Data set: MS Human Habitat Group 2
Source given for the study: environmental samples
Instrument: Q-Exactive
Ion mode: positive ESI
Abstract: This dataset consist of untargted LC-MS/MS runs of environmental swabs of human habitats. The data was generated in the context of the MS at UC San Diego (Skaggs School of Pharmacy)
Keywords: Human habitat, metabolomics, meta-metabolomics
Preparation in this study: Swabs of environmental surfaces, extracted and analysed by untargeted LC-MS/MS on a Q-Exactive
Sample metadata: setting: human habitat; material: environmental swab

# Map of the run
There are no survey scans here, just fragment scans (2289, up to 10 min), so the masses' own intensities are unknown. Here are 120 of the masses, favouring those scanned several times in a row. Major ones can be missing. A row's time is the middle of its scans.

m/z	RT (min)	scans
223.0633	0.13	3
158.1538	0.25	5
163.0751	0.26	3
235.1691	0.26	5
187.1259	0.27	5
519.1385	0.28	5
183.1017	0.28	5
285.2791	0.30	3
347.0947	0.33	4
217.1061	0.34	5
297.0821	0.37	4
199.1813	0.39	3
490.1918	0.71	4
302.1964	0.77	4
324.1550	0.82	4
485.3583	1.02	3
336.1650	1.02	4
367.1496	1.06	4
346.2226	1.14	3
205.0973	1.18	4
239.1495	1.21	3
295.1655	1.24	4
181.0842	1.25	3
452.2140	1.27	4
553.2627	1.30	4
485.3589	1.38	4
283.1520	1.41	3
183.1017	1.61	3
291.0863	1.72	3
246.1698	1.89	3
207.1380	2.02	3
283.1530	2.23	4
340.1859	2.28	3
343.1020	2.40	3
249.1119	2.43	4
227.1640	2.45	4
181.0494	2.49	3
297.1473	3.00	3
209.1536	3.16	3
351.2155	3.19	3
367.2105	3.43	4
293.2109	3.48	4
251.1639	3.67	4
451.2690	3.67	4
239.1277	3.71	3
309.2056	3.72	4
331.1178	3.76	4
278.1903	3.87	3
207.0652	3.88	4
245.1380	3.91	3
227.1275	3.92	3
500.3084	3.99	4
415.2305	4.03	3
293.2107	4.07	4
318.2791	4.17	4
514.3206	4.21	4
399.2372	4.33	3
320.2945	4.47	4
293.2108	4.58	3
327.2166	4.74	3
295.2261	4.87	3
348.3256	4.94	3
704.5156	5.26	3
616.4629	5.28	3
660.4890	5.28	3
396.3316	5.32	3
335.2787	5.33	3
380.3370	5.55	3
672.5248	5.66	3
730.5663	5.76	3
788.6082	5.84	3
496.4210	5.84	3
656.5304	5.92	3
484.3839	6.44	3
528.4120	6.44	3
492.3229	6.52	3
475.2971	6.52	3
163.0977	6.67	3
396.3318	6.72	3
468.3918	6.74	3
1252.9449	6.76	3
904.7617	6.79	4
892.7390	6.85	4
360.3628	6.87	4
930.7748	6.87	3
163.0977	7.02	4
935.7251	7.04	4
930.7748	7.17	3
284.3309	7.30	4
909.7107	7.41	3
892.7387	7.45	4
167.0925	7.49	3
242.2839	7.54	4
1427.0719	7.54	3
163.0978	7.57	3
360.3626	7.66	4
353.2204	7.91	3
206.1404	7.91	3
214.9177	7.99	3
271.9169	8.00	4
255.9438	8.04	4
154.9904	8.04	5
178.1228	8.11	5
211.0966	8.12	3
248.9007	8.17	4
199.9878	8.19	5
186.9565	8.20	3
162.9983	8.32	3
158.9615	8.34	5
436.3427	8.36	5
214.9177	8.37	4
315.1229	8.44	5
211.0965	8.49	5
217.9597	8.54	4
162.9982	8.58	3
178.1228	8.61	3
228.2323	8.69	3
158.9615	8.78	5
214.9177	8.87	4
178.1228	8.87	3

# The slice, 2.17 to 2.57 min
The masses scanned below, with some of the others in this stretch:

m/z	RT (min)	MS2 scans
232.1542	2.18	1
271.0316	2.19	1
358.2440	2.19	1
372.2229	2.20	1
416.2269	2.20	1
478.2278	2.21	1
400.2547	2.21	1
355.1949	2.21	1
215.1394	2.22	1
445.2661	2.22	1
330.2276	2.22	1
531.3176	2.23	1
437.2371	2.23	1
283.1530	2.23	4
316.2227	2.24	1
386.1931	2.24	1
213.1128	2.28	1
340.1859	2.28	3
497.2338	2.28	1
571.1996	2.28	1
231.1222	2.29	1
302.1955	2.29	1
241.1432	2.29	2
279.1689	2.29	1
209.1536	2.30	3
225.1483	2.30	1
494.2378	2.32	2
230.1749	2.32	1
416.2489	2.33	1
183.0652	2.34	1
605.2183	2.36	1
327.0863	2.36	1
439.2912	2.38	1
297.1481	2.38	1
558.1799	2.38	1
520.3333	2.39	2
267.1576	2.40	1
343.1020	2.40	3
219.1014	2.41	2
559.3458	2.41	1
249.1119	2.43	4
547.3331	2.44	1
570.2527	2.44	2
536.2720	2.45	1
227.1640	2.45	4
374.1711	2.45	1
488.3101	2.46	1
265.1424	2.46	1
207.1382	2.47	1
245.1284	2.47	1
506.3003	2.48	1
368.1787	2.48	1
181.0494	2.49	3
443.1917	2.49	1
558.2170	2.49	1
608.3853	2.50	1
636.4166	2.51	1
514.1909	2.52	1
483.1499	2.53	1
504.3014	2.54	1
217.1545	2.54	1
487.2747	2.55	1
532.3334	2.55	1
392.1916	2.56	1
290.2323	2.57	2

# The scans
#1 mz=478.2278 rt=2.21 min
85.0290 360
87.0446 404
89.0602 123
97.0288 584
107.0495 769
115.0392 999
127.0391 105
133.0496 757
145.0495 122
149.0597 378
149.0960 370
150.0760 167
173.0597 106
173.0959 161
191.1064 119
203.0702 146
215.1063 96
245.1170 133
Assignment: Ion formula C21H36NO11+; adduct and structure open. Estimated probability 1.00.
Fragment ions:
- m/z 245.1170 C15H17O3+
- m/z 215.1063 C14H15O2+
- m/z 203.0702 C12H11O3+
- m/z 191.1064 C12H15O2+
- m/z 173.0959 C12H13O+
- m/z 173.0597 C11H9O2+
- m/z 150.0760 C5H12NO4+
- m/z 149.0960 C10H13O+
- m/z 149.0597 C9H9O2+
- m/z 145.0495 C6H9O4+
- m/z 133.0496 C5H9O4+
- m/z 127.0391 C6H7O3+
- m/z 115.0392 C5H7O3+
- m/z 107.0495 C7H7O+
- m/z 97.0288 C5H5O2+
- m/z 89.0602 C4H9O2+
- m/z 87.0446 C4H7O2+
- m/z 85.0290 C4H5O2+

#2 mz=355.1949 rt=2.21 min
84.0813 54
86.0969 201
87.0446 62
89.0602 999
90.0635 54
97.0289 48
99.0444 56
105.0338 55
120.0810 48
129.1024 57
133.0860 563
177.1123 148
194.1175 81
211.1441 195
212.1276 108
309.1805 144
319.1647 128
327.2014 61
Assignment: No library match. Formula: undetermined. Small ions: 129.1024 C6H13N2O+, 99.0444 C5H7O2+, 89.0602 C4H9O2+, 87.0446 C4H7O2+, 86.0969 C5H12N+, 84.0813 C5H10N+. Commonly read as 89.0602 (polyethylene glycol unit), 86.0969 (leucine or isoleucine immonium), though other structures fit.

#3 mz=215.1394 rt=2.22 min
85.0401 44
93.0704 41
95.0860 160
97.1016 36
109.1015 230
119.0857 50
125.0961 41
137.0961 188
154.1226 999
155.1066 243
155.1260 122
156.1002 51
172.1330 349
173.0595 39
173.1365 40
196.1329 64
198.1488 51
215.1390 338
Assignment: C10H19N2O3+; most likely C10H18N2O3 as [M+H]+. No structure assigned. Estimated probability 0.94.
Structure candidates for C10H18N2O3 [M+H]+, most likely first:
- Dethiobiotin, CC1NC(=O)NC1CCCCCC(=O)O: 0.39
- 2-[1-[(carbamoylamino)methyl]cyclohexyl]acetic acid, NC(=O)NCC1(CC(=O)O)CCCCC1: 0.04
- other: 0.57
Fragment ions:
- m/z 215.1390 C10H19N2O3+ (precursor)
- m/z 172.1330 C9H18NO2+ loss of HNCO
- m/z 155.1066 C9H15O2+ loss of CH4N2O
- m/z 154.1226 C9H16NO+ loss of CH3NO2
- m/z 137.0961 C9H13O+ loss of CH6N2O2
- m/z 125.0961 C8H13O+ loss of C2H6N2O2
- m/z 119.0857 C9H11+
- m/z 109.1015 C8H13+
- m/z 95.0860 C7H11+
- m/z 93.0704 C7H9+
- m/z 85.0401 C3H5N2O+

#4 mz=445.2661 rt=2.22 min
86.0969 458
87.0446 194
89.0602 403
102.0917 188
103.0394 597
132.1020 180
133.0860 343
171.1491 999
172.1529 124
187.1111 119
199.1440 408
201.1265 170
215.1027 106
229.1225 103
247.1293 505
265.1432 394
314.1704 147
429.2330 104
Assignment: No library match. Formula: undetermined. Small ions: 132.1020 C6H14NO2+, 103.0394 C4H7O3+, 102.0917 C5H12NO+, 89.0602 C4H9O2+, 87.0446 C4H7O2+, 86.0969 C5H12N+. Commonly read as 89.0602 (polyethylene glycol unit), 86.0969 (leucine or isoleucine immonium), though other structures fit.

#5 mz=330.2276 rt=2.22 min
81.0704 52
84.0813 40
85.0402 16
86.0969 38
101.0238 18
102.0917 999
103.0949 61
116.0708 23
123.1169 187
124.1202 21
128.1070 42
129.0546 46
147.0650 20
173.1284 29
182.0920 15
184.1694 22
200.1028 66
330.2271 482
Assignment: C17H32NO5+; most likely C17H31NO5 as [M+H]+. No structure assigned. Estimated probability 0.90.
Structure candidates for C17H31NO5 [M+H]+, most likely first:
- CCOC(=O)CCC(=O)OC1CC(C)(C)N(CCO)C(C)(C)C1 (in silico): 0.20
- CCOC(=O)CCC(=O)OC(C)N1C(C)(C)CC(O)CC1(C)C: 0.03
- other: 0.77
Fragment ions:
- m/z 330.2271 C17H32NO5+ (precursor)
- m/z 129.0546 C6H9O3+
- m/z 128.1070 C7H14NO+
- m/z 123.1169 C9H15+
- m/z 102.0917 C5H12NO+
- m/z 84.0813 C5H10N+
- m/z 81.0704 C6H9+

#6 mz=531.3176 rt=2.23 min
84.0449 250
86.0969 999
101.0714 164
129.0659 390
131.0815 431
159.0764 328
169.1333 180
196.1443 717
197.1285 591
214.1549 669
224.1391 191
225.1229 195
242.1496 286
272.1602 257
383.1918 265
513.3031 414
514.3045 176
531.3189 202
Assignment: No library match. Tentative formulas, best first: C28H43N4O6+ 0.53. If right, neutral C28H42N4O6, [M+H]+. Assuming C28H43N4O6+: fragments: 383.1918 C17H27N4O6+, 272.1602 C12H22N3O4+, 242.1496 C11H20N3O3+, 225.1229 C11H17N2O3+, 224.1391 C11H18N3O2+, 214.1549 C10H20N3O2+, 197.1285 C10H17N2O2+, 196.1443 C10H18N3O+, 169.1333 C9H17N2O+, 159.0764 C6H11N2O3+, 131.0815 C5H11N2O2+, 129.0659 C5H9N2O2+, 101.0714 C4H9N2O+, 86.0969 C5H12N+, 84.0449 C4H6NO+.

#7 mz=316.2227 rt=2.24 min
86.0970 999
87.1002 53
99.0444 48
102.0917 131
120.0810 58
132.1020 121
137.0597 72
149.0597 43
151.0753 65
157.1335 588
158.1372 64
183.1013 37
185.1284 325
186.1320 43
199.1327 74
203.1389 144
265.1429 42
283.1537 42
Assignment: C15H30N3O4+; most likely C15H29N3O4 as [M+H]+. No structure assigned. Estimated probability 0.94.
Structure candidates for C15H29N3O4 [M+H]+, most likely first:
- Ala-Ile-Ile, CCC(C)C(NC(=O)C(NC(=O)C(C)N)C(C)CC)C(=O)O: 0.08
- Ala-Ile-Leu, CCC(C)C(NC(=O)C(C)N)C(=O)NC(CC(C)C)C(=O)O: 0.06
- Ala-Leu-Ile, CCC(C)C(NC(=O)C(CC(C)C)NC(=O)C(C)N)C(=O)O: 0.05
- Ala-Leu-Leu, CC(C)CC(NC(=O)C(CC(C)C)NC(=O)C(C)N)C(=O)O: 0.03
- other: 0.78
Fragment ions:
- m/z 203.1389 C9H19N2O3+
- m/z 199.1327 C11H19O3+
- m/z 185.1284 C9H17N2O2+
- m/z 157.1335 C8H17N2O+
- m/z 151.0753 C9H11O2+
- m/z 149.0597 C9H9O2+
- m/z 137.0597 C8H9O2+
- m/z 132.1020 C6H14NO2+
- m/z 120.0810 C8H10N+
- m/z 102.0917 C5H12NO+
- m/z 99.0444 C5H7O2+
- m/z 86.0970 C5H12N+

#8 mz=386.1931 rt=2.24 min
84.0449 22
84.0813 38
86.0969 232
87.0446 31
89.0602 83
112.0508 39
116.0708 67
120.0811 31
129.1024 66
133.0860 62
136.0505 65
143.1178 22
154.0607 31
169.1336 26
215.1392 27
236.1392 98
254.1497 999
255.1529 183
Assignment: C17H28N3O7+; most likely C17H27N3O7 as [M+H]+. No structure assigned. Estimated probability 0.77.
Fragment ions:
- m/z 254.1497 C12H20N3O3+
- m/z 236.1392 C12H18N3O2+
- m/z 136.0505 C6H6N3O+
- m/z 129.1024 C6H13N2O+
- m/z 116.0708 C5H10NO2+
- m/z 89.0602 C4H9O2+
- m/z 86.0969 C5H12N+

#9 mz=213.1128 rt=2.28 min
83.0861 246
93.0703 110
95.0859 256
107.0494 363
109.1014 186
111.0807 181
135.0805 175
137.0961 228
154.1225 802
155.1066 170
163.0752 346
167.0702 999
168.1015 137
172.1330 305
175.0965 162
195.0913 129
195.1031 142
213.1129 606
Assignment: C11H17O4+; most likely C11H16O4 as [M+H]+. No structure assigned. Estimated probability 0.88.
Fragment ions:
- m/z 213.1129 C11H17O4+ (precursor)
- m/z 175.0965 C8H15O4+ loss of C3H2
- m/z 167.0702 C9H11O3+ loss of C2H6O
- m/z 163.0752 C10H11O2+
- m/z 155.1066 C9H15O2+ loss of C2H2O2
- m/z 137.0961 C9H13O+ loss of C2H4O3
- m/z 135.0805 C9H11O+ loss of C2H6O3
- m/z 111.0807 C7H11O+
- m/z 109.1014 C8H13+
- m/z 107.0494 C7H7O+
- m/z 95.0859 C7H11+
- m/z 93.0703 C7H9+
- m/z 83.0861 C6H11+

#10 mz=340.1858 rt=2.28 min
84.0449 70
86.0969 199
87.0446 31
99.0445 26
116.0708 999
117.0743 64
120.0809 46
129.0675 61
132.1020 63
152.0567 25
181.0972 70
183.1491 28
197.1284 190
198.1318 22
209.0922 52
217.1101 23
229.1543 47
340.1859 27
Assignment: Tentatively CCC(C)C(NC(=O)C1CCC(=O)N1)C(=O)N1CCCC1C(=O)O or a related isomer (C16H25N3O5, [M+H]+). Estimated probability 0.56.
Fragment ions:
- m/z 340.1859 C16H26N3O5+ (precursor)
- m/z 229.1543 C11H21N2O3+
- m/z 209.0922 C10H13N2O3+
- m/z 197.1284 C10H17N2O2+
- m/z 181.0972 C9H13N2O2+
- m/z 132.1020 C6H14NO2+
- m/z 120.0809 C8H10N+
- m/z 116.0708 C5H10NO2+
- m/z 86.0969 C5H12N+
- m/z 84.0449 C4H6NO+

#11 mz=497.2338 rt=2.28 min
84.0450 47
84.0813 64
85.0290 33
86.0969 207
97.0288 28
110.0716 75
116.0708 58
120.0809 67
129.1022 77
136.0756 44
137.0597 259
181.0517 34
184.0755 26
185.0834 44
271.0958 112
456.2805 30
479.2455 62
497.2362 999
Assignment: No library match. Formula: undetermined. Small ions: 129.1022 C6H13N2O+, 120.0809 C8H10N+, 116.0708 C5H10NO2+, 97.0288 C5H5O2+, 86.0969 C5H12N+, 85.0290 C4H5O2+, 84.0813 C5H10N+, 84.0450 C4H6NO+. Commonly read as 120.0809 (phenylalanine immonium), 84.0813 (lysine or pipecolate immonium), 84.0450 (glutamate or glutamine fragment), though other structures fit.

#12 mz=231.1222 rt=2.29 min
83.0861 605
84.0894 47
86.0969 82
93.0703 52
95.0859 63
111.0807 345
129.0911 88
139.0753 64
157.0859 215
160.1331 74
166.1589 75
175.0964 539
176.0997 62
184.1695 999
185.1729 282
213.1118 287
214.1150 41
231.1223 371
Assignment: C11H19O5+; most likely C11H18O5 as [M+H]+. No structure assigned. Estimated probability 0.81.
Structure candidates for C11H18O5 [M+H]+, most likely first:
- 8-(oxiran-2-ylmethoxy)-8-oxooctanoic acid, O=C(O)CCCCCCC(=O)OCC1CO1: 0.23
- other: 0.77
Fragment ions:
- m/z 231.1223 C11H19O5+ (precursor)
- m/z 213.1118 C11H17O4+ loss of H2O
- m/z 175.0964 C8H15O4+ loss of C3H4O
- m/z 157.0859 C8H13O3+ loss of C3H6O2
- m/z 139.0753 C8H11O2+ loss of C3H8O3
- m/z 129.0911 C7H13O2+
- m/z 111.0807 C7H11O+
- m/z 95.0859 C7H11+
- m/z 93.0703 C7H9+
- m/z 83.0861 C6H11+

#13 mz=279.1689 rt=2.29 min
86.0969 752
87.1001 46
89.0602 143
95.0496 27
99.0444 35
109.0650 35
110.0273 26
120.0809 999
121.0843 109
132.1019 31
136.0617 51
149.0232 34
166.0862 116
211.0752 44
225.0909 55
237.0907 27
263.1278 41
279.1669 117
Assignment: Tentatively H-Phe-Leu-OH, CC(C)CC(NC(=O)C(N)Cc1ccccc1)C(=O)O or a related isomer (C15H22N2O3, [M+H]+). Estimated probability 0.52.
Fragment ions:
- m/z 166.0862 C9H12NO2+
- m/z 120.0809 C8H10N+
- m/z 86.0969 C5H12N+

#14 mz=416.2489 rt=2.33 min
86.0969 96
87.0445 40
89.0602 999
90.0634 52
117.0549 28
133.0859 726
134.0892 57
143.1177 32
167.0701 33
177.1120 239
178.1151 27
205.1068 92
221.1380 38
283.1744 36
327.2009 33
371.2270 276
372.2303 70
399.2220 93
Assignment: C17H38NO10+; most likely C17H34O10 as [M+NH4]+. No structure assigned. Estimated probability 0.91.
Structure candidates for C17H34O10 [M+NH4]+, most likely first:
- O=COCCOCCOCCOCCOCCOCCOCCOCCO (in silico): 0.20
- other: 0.80
Fragment ions:
- m/z 399.2220 C17H35O10+ loss of NH3
- m/z 371.2270 C16H35O9+ loss of CH3NO
- m/z 205.1068 C9H17O5+
- m/z 177.1120 C8H17O4+
- m/z 89.0602 C4H9O2+
- m/z 87.0445 C4H7O2+

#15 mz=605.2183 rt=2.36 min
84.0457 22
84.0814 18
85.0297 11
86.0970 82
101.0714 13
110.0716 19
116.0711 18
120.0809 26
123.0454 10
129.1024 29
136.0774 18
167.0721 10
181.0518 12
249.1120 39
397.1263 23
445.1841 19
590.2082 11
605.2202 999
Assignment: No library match. Formula: undetermined. Small ions: 129.1024 C6H13N2O+, 120.0809 C8H10N+, 116.0711 C5H10NO2+, 101.0714 C4H9N2O+, 86.0970 C5H12N+, 84.0814 C5H10N+. Commonly read as 120.0809 (phenylalanine immonium), 86.0970 (leucine or isoleucine immonium), 84.0814 (lysine or pipecolate immonium), though other structures fit.

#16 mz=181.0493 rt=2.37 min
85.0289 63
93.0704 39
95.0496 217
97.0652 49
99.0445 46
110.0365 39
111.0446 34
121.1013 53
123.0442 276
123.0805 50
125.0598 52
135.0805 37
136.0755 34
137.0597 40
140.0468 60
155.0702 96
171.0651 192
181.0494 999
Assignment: Ion formula C9H9O4+; adduct and structure open. Possibly formed in the source. Estimated probability 1.00.
Fragment ions:
- m/z 181.0494 C9H9O4+ (precursor)
- m/z 140.0468 C7H8O3+•
- m/z 137.0597 C8H9O2+ loss of CO2
- m/z 125.0598 C7H9O2+ loss of C2O2
- m/z 123.0442 C7H7O2+ loss of C2H2O2
- m/z 111.0446 C6H7O2+ loss of C3H2O2
- m/z 110.0365 C6H6O2+•
- m/z 99.0445 C5H7O2+ loss of C4H2O2
- m/z 97.0652 C6H9O+ loss of C3O3
- m/z 95.0496 C6H7O+ loss of C3H2O3
- m/z 93.0704 C7H9+ loss of C2O4
- m/z 85.0289 C4H5O2+ loss of C5H4O2

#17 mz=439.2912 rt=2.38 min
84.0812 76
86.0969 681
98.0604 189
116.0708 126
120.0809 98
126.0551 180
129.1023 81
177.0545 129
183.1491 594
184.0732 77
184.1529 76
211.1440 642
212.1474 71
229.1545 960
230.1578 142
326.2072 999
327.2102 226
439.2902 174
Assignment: C22H39N4O5+; most likely C22H38N4O5 as [M+H]+. No structure assigned. Estimated probability 0.95.
Structure candidates for C22H38N4O5 [M+H]+, most likely first:
- CC(C)CC(N)C(=O)N1CCCC1C(=O)N1CCCC1C(=O)NC(CC(C)C)C(=O)O: 0.09
- CCC(C)C(N)C(=O)N1CCCC1C(=O)N1CCCC1C(=O)NC(CC(C)C)C(=O)O (in silico): 0.07
- CCC(C)C(NC(=O)C1CCCN1C(=O)C1CCCN1C(=O)C(N)CC(C)C)C(=O)O (in silico): 0.04
- CCC(C)C(N)C(=O)N1CCCC1C(=O)N1CCCC1C(=O)NC(C(=O)O)C(C)CC (in silico): 0.04
- other: 0.76
Fragment ions:
- m/z 439.2902 C22H39N4O5+ (precursor)
- m/z 326.2072 C16H28N3O4+
- m/z 229.1545 C11H21N2O3+
- m/z 211.1440 C11H19N2O2+
- m/z 183.1491 C10H19N2O+
- m/z 177.0545 C10H9O3+
- m/z 129.1023 C6H13N2O+
- m/z 126.0551 C6H8NO2+
- m/z 120.0809 C8H10N+
- m/z 116.0708 C5H10NO2+
- m/z 98.0604 C5H8NO+
- m/z 86.0969 C5H12N+
- m/z 84.0812 C5H10N+

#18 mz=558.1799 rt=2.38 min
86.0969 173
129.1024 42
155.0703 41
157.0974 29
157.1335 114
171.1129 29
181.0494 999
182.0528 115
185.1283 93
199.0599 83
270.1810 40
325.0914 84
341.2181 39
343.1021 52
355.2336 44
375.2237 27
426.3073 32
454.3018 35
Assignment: Tentatively COc1cc(C(=O)OCC2OC(OC(=O)c3cc(OC)c(O)c(OC)c3)C(O)C(O)C2O)cc(OC)c1O or a related isomer (C24H28O14, [M+NH4]+). Estimated probability 0.51.
Fragment ions:
- m/z 343.1021 C15H19O9+
- m/z 325.0914 C15H17O8+
- m/z 199.0599 C9H11O5+
- m/z 181.0494 C9H9O4+
- m/z 155.0703 C8H11O3+

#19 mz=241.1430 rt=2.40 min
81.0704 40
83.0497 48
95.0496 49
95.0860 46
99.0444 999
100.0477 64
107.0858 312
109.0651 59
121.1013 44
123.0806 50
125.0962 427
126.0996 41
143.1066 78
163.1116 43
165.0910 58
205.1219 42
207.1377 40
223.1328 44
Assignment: C13H21O4+; most likely C13H20O4 as [M+H]+. No structure assigned. Estimated probability 0.84.
Structure candidates for C13H20O4 [M+H]+, most likely first:
- 6,6-dimethylundecane-2,5,7,10-tetrone, CC(=O)CCC(=O)C(C)(C)C(=O)CCC(C)=O (in silico): 0.13
- tridecane-2,5,9,12-tetrone, CC(=O)CCC(=O)CCCC(=O)CCC(C)=O: 0.08
- CC12CCC3(OO1)C(C)(C)CCC(=O)C3(C)O2: 0.03
- other: 0.76
Fragment ions:
- m/z 223.1328 C13H19O3+ loss of H2O
- m/z 205.1219 C13H17O2+ loss of 2 H2O
- m/z 165.0910 C10H13O2+ loss of C3H8O2
- m/z 163.1116 C11H15O+ loss of C2H6O3
- m/z 143.1066 C8H15O2+ loss of C5H6O2
- m/z 125.0962 C8H13O+
- m/z 123.0806 C8H11O+
- m/z 121.1013 C9H13+
- m/z 109.0651 C7H9O+
- m/z 107.0858 C8H11+
- m/z 99.0444 C5H7O2+
- m/z 95.0860 C7H11+
- m/z 95.0496 C6H7O+
- m/z 83.0497 C5H7O+
- m/z 81.0704 C6H9+

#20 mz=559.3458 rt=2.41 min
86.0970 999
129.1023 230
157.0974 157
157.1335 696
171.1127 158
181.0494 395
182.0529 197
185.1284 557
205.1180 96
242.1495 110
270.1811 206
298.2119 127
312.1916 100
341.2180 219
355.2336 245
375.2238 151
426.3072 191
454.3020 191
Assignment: C25H47N6O8+; most likely C25H46N6O8 as [M+H]+. No structure assigned. Estimated probability 0.96.
Fragment ions:
- m/z 454.3020 C22H40N5O5+
- m/z 375.2238 C16H31N4O6+
- m/z 312.1916 C15H26N3O4+
- m/z 298.2119 C15H28N3O3+
- m/z 270.1811 C13H24N3O3+
- m/z 242.1495 C11H20N3O3+
- m/z 205.1180 C8H17N2O4+
- m/z 185.1284 C9H17N2O2+
- m/z 181.0494 C9H9O4+
- m/z 171.1127 C8H15N2O2+
- m/z 157.1335 C8H17N2O+
- m/z 157.0974 C7H13N2O2+
- m/z 129.1023 C6H13N2O+
- m/z 86.0970 C5H12N+

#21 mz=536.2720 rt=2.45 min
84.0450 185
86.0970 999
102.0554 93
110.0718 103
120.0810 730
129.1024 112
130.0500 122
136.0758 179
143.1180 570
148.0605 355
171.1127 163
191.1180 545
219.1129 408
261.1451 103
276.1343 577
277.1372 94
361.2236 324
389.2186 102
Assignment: C25H38N5O8+; most likely C25H37N5O8 as [M+H]+. No structure assigned. Estimated probability 0.96.
Structure candidates for C25H37N5O8 [M+H]+, most likely first:
- CC(C)CC(NC(=O)CNC(=O)C(Cc1ccccc1)NC(=O)C(C)N)C(=O)NC(CCC(=O)O)C(=O)O (in silico): 0.06
- CCC(C)C(NC(=O)CNC(=O)C(Cc1ccccc1)NC(=O)C(C)N)C(=O)NC(CCC(=O)O)C(=O)O (in silico): 0.05
- other: 0.89
Fragment ions:
- m/z 276.1343 C14H18N3O3+
- m/z 261.1451 C11H21N2O5+
- m/z 219.1129 C12H15N2O2+
- m/z 191.1180 C11H15N2O+
- m/z 171.1127 C8H15N2O2+
- m/z 148.0605 C5H10NO4+
- m/z 143.1180 C7H15N2O+
- m/z 136.0758 C8H10NO+
- m/z 130.0500 C5H8NO3+
- m/z 129.1024 C6H13N2O+
- m/z 120.0810 C8H10N+
- m/z 110.0718 C5H8N3+
- m/z 102.0554 C4H8NO2+
- m/z 86.0970 C5H12N+
- m/z 84.0450 C4H6NO+

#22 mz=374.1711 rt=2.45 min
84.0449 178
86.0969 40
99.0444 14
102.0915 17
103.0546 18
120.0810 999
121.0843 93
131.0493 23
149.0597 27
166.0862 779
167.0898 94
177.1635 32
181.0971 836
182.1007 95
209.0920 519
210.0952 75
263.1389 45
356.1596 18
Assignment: C19H24N3O5+; most likely C19H23N3O5 as [M+H]+. No structure assigned. Estimated probability 0.76.
Structure candidates for C19H23N3O5 [M+H]+, most likely first:
- O=C1CCC(C(=O)N2CCCC2C(=O)NC(Cc2ccccc2)C(=O)O)N1 (in silico): 0.12
- O=C1CCC(C(=O)NC(Cc2ccccc2)C(=O)N2CCCC2C(=O)O)N1: 0.05
- other: 0.83
Fragment ions:
- m/z 263.1389 C14H19N2O3+
- m/z 209.0920 C10H13N2O3+
- m/z 181.0971 C9H13N2O2+
- m/z 166.0862 C9H12NO2+
- m/z 120.0810 C8H10N+
- m/z 86.0969 C5H12N+
- m/z 84.0449 C4H6NO+

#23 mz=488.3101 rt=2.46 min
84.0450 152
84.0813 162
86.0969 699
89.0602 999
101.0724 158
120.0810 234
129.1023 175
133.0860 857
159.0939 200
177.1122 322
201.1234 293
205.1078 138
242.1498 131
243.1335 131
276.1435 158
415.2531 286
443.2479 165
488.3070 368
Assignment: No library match. Formula: undetermined. Small ions: 129.1023 C6H13N2O+, 120.0810 C8H10N+, 89.0602 C4H9O2+, 86.0969 C5H12N+, 84.0813 C5H10N+, 84.0450 C4H6NO+. Commonly read as 120.0810 (phenylalanine immonium), 89.0602 (polyethylene glycol unit), 86.0969 (leucine or isoleucine immonium), though other structures fit.

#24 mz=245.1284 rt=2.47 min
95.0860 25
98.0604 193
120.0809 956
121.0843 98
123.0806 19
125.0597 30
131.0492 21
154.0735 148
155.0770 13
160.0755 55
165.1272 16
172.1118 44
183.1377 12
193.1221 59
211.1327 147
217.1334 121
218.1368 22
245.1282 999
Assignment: Ion formula C14H17N2O2+; adduct and structure open. Estimated probability 1.00.
Fragment ions:
- m/z 245.1282 C14H17N2O2+ (precursor)
- m/z 217.1334 C13H17N2O+ loss of CO
- m/z 172.1118 C12H14N+ loss of C2H3NO2
- m/z 160.0755 C10H10NO+ loss of C4H7NO
- m/z 154.0735 C7H10N2O2+•
- m/z 120.0809 C8H10N+
- m/z 98.0604 C5H8NO+

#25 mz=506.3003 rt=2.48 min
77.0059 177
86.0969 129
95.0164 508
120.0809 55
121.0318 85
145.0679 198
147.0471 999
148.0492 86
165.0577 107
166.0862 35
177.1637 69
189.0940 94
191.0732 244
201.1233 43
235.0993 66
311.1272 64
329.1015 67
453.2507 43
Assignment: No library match. Formula: undetermined. Small ions: 120.0809 C8H10N+, 86.0969 C5H12N+.

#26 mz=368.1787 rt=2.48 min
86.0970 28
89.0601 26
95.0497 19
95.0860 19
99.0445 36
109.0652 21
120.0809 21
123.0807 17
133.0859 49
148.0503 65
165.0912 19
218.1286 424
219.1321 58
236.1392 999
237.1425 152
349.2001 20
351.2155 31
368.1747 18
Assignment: C17H26N3O6+; most likely C17H25N3O6 as [M+H]+. No structure assigned. Estimated probability 0.91.
Structure candidates for C17H25N3O6 [M+H]+, most likely first:
- CCCCCC(O)c1cnc2ccn(C3OC(CO)C(O)C3O)c(=O)n12 (in silico): 0.15
- other: 0.85
Fragment ions:
- m/z 236.1392 C12H18N3O2+
- m/z 218.1286 C12H16N3O+
- m/z 148.0503 C7H6N3O+

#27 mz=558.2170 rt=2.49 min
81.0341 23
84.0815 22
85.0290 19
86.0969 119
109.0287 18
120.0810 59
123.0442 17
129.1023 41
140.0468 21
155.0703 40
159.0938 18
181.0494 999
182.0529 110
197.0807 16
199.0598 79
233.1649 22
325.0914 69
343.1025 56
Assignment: Best ion formula, uncertain: C25H36NO13+. Estimated probability 0.51.
Fragment ions:
- m/z 343.1025 C15H19O9+
- m/z 325.0914 C15H17O8+
- m/z 199.0598 C9H11O5+
- m/z 181.0494 C9H9O4+

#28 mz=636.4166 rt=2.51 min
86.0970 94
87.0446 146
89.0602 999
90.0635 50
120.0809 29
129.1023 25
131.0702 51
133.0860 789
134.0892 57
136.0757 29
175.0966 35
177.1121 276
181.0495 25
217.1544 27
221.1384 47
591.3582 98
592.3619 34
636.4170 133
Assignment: C28H62NO14+; most likely C28H58O14 as [M+NH4]+. No structure assigned. Estimated probability 0.92. Likely class: Organooxygen compounds.
Structure candidates for C28H58O14 [M+NH4]+, most likely first:
- CCOCCOCCOCCOCCOCCOCCOCCOCCOCCOCCOCCOCCOCCO: 0.19
- OCCOCCOCCOCCOCCOCCOCCCCOCCOCCOCCOCCOCCOCCO (in silico): 0.13
- other: 0.68
Fragment ions:
- m/z 636.4170 C28H62NO14+ (precursor)
- m/z 591.3582 C26H55O14+ loss of C2H7N
- m/z 221.1384 C10H21O5+
- m/z 177.1121 C8H17O4+
- m/z 131.0702 C6H11O3+
- m/z 89.0602 C4H9O2+
- m/z 87.0446 C4H7O2+

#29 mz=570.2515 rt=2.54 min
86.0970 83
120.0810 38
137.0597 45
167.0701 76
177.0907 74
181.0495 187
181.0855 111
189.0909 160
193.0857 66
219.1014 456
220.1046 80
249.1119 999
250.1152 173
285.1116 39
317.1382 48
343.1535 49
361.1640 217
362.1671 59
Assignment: Ion formula C27H40NO12+; adduct and structure open. Estimated probability 1.00.
Fragment ions:
- m/z 361.1640 C20H25O6+
- m/z 343.1535 C20H23O5+
- m/z 317.1382 C18H21O5+
- m/z 249.1119 C14H17O4+
- m/z 219.1014 C13H15O3+
- m/z 193.0857 C11H13O3+
- m/z 189.0909 C12H13O2+
- m/z 181.0855 C10H13O3+
- m/z 181.0495 C9H9O4+
- m/z 177.0907 C11H13O2+
- m/z 167.0701 C9H11O3+
- m/z 137.0597 C8H9O2+

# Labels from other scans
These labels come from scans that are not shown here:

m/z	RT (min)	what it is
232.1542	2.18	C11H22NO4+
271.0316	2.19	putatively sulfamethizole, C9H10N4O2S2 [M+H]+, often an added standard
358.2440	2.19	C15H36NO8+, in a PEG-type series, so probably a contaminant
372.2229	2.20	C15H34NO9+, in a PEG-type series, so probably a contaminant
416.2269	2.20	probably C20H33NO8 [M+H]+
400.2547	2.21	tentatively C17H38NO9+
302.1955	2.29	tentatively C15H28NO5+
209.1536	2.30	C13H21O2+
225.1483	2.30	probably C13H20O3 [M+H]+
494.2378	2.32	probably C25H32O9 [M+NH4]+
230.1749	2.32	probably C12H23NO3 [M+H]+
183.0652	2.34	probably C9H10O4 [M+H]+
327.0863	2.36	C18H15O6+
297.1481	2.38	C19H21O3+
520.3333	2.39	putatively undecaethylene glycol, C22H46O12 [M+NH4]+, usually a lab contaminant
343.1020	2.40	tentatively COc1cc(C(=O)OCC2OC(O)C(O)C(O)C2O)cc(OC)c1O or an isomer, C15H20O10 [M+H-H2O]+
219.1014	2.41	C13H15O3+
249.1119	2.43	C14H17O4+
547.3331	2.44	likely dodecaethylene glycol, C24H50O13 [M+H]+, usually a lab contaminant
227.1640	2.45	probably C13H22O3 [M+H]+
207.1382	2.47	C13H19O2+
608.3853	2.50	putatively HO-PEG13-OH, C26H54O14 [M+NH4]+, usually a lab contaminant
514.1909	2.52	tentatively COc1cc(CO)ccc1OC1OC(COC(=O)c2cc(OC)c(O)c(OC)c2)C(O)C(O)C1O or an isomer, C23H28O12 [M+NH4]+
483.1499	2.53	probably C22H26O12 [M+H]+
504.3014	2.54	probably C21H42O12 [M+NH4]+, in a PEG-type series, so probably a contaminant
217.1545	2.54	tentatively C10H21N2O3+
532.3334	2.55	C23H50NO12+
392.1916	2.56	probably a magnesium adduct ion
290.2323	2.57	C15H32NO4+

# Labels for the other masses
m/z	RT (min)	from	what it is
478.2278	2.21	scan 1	C21H36NO11+
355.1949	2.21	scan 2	no label
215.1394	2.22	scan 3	probably C10H18N2O3 [M+H]+
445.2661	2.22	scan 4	no label
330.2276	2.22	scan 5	probably C17H31NO5 [M+H]+
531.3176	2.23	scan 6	no label
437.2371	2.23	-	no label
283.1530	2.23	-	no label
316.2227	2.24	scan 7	probably C15H29N3O4 [M+H]+
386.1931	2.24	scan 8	probably C17H27N3O7 [M+H]+
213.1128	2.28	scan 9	probably C11H16O4 [M+H]+
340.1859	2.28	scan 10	tentatively CCC(C)C(NC(=O)C1CCC(=O)N1)C(=O)N1CCCC1C(=O)O or an isomer, C16H25N3O5 [M+H]+
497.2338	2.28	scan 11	no label
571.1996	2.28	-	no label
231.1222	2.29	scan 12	probably C11H18O5 [M+H]+
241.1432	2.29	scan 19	probably C13H20O4 [M+H]+
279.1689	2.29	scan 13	tentatively H-Phe-Leu-OH or an isomer, C15H22N2O3 [M+H]+
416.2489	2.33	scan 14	probably C17H34O10 [M+NH4]+, in a PEG-type series, so probably a contaminant
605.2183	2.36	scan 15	no label
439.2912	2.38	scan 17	probably C22H38N4O5 [M+H]+
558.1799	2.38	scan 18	tentatively COc1cc(C(=O)OCC2OC(OC(=O)c3cc(OC)c(O)c(OC)c3)C(O)C(O)C2O)cc(OC)c1O or an isomer, C24H28O14 [M+NH4]+
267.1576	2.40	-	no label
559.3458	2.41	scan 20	probably C25H46N6O8 [M+H]+
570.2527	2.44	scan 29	C27H40NO12+
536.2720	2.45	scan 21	probably C25H37N5O8 [M+H]+
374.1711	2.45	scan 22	probably C19H23N3O5 [M+H]+
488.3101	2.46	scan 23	no label
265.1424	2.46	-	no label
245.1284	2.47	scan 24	C14H17N2O2+
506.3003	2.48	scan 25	no label
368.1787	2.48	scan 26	probably C17H25N3O6 [M+H]+
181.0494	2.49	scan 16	C9H9O4+
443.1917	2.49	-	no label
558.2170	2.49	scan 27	tentatively C25H36NO13+
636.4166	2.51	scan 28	probably C28H58O14 [M+NH4]+, in a PEG-type series, so probably a contaminant
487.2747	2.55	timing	probably [M+H]+ of the molecule that gives 504.3014 (C21H42O12), in a PEG-type series, so probably a contaminant

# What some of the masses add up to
- At 2.54 min, 2 masses probably come from one molecule, C21H42O12, in a PEG-type series, so probably a contaminant: 504.3014 [M+NH4]+ and 487.2747 [M+H]+.